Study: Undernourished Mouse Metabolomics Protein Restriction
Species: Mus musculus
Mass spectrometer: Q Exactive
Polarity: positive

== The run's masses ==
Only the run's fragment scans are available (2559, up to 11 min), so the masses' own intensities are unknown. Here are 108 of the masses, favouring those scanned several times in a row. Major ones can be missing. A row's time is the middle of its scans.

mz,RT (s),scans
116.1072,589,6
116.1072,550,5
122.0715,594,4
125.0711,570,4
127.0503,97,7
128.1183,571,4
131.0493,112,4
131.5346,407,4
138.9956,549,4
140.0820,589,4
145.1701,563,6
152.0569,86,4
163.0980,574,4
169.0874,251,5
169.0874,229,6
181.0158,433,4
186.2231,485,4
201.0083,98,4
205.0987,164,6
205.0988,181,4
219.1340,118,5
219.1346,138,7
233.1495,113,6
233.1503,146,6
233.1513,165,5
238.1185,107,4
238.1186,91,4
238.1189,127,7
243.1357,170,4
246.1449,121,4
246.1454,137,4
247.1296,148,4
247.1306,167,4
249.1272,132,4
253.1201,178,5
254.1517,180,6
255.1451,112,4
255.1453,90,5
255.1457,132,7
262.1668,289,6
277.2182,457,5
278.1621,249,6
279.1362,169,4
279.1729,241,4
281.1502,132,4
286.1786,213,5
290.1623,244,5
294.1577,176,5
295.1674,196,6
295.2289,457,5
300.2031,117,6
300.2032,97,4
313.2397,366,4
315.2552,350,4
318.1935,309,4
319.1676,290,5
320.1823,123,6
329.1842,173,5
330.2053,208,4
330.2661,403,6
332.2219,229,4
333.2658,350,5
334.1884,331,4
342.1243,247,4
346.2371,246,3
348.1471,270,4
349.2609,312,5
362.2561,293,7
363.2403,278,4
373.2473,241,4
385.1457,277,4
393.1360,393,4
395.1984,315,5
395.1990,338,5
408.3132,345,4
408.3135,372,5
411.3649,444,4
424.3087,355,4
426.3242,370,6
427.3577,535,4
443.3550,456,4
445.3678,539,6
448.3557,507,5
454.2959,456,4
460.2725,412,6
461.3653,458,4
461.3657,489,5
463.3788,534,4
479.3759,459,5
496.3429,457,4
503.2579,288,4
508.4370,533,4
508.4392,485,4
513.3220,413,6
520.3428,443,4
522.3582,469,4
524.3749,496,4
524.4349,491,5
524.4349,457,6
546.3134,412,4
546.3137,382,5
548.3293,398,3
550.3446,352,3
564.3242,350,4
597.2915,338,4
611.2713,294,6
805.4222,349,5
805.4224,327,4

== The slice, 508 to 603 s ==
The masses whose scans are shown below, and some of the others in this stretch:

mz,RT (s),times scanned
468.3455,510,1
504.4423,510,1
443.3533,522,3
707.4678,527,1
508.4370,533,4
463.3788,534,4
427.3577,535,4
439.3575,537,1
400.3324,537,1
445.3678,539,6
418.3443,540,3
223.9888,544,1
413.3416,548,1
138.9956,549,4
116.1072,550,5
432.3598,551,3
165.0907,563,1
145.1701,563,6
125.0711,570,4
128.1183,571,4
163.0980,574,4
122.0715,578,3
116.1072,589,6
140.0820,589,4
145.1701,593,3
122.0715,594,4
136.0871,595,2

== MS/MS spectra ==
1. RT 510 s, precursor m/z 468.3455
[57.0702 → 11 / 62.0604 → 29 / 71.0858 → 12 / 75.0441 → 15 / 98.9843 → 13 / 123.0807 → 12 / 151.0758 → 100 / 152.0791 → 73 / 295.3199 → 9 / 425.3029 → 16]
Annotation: Best ion formula, uncertain: C23H51NO6P+. This scan alone may not settle the call. Confidence 0.53.
Assigned peaks:
  425.3029 C21H46O6P+ (C2H5N lost)
  151.0758 C9H11O2+
  123.0807 C8H11O+
  98.9843 H4O4P+
  75.0441 C3H7O2+
  71.0858 C5H11+
  62.0604 C2H8NO+
  57.0702 C4H9+

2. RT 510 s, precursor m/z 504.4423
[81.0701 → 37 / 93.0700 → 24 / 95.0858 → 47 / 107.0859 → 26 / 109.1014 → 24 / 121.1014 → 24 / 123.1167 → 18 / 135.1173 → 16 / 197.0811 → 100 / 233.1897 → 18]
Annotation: Small ions: 135.1173 C10H15+, 123.1167 C9H15+, 121.1014 C9H13+, 109.1014 C8H13+, 107.0859 C8H11+, 95.0858 C7H11+, 93.0700 C7H9+, 81.0701 C6H9+.

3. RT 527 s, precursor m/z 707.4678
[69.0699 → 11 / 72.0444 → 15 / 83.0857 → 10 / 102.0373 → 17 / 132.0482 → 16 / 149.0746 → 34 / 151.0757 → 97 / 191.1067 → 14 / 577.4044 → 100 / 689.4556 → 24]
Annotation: Neutral losses: H2O to 689.4556. Small ions: 83.0857 C6H11+, 72.0444 C3H6NO+, 69.0699 C5H9+.

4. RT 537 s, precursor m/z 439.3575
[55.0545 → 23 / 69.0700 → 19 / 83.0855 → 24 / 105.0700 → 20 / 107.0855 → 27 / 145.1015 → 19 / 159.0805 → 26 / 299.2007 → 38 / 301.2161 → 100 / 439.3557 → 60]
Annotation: Ranked ion formulas (unconfirmed): C28H48NaO2+ 0.09. Small ions: 145.1015 C11H13+, 107.0855 C8H11+, 105.0700 C8H9+, 83.0855 C6H11+, 69.0700 C5H9+, 55.0545 C4H7+.

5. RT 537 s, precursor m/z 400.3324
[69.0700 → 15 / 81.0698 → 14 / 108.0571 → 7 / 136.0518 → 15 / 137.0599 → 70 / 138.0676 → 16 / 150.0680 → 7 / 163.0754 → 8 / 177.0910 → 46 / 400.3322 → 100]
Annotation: Best ion formula, uncertain: C27H43O2+. What was isolated is the M+1 isotope of that ion. Confidence 0.69.

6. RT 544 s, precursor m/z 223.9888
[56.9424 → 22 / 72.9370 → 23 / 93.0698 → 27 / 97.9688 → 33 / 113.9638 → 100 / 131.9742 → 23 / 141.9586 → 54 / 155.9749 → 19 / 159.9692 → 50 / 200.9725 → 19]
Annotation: Likely inorganic or metal-containing ion. Confidence 0.80.

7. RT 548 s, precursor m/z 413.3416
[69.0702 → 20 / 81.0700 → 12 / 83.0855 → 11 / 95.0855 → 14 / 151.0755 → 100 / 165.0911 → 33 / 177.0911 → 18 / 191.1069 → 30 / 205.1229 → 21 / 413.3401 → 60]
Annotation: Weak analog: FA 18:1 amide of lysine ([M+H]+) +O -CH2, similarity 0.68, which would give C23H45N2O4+. Ranked ion formulas (unconfirmed): C28H45O2+ 0.42; C23H45N2O4+ 0.18. Small ions: 95.0855 C7H11+, 83.0855 C6H11+, 81.0700 C6H9+, 69.0702 C5H9+.

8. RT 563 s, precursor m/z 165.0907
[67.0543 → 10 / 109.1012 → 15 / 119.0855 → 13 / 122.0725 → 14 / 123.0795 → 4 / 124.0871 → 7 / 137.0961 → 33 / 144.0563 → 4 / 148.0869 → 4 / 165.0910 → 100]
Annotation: Likely formula C10H12O2 ([M+H]+, ion C10H13O2+). Confidence 0.82.
Candidates for C10H12O2 [M+H]+, with the chance of each:
  Duroquinone, CC1=C(C)C(=O)C(C)=C(C)C1=O, p=0.36
  something else, p=0.64
Assigned peaks:
  165.0910 C10H13O2+ (precursor)
  137.0961 C9H13O+ (CO lost)
  122.0725 C8H10O+•
  119.0855 C9H11+ (CH2O2 lost)
  109.1012 C8H13+ (C2O2 lost)
  67.0543 C5H7+ (C5H6O2 lost)

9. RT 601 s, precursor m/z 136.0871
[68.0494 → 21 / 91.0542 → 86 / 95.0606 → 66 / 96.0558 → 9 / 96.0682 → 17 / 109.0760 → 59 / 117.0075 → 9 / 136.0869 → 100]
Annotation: The ion is C7H10N3+. Confidence 1.00.
Assigned peaks:
  136.0869 C7H10N3+ (precursor)
  109.0760 C6H9N2+ (HCN lost)
  96.0558 C4H6N3+ (C3H4 lost)
  95.0606 C5H7N2+ (C2H3N lost)
  68.0494 C4H6N+ (C3H4N2 lost)

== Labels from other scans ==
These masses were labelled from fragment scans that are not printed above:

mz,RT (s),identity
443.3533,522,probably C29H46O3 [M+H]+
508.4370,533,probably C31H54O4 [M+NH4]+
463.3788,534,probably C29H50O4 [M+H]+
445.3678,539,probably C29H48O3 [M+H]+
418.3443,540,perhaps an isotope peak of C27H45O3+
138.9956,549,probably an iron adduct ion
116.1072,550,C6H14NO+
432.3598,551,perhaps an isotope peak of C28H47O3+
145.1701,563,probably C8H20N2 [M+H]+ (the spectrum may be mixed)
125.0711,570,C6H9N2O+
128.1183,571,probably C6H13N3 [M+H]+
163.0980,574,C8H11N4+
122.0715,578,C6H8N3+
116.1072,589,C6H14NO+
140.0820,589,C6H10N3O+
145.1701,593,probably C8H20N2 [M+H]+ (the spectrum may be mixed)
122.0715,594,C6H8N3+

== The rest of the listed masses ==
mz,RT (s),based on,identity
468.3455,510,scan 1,tentatively C23H51NO6P+
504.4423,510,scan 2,unknown
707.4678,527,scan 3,unknown
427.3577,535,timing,probably [M+H-H2O]+ of the molecule that gives 445.3678 (C29H48O3)
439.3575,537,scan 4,unknown
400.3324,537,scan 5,perhaps an isotope peak of C27H43O2+
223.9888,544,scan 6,probably an inorganic or metal-containing ion
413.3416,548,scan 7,unknown
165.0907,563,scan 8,probably C10H12O2 [M+H]+
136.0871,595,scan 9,C7H10N3+

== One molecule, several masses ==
- At 539 s, 2 masses probably come from one molecule, C29H48O3: 445.3678 [M+H]+ and 427.3577 [M+H-H2O]+.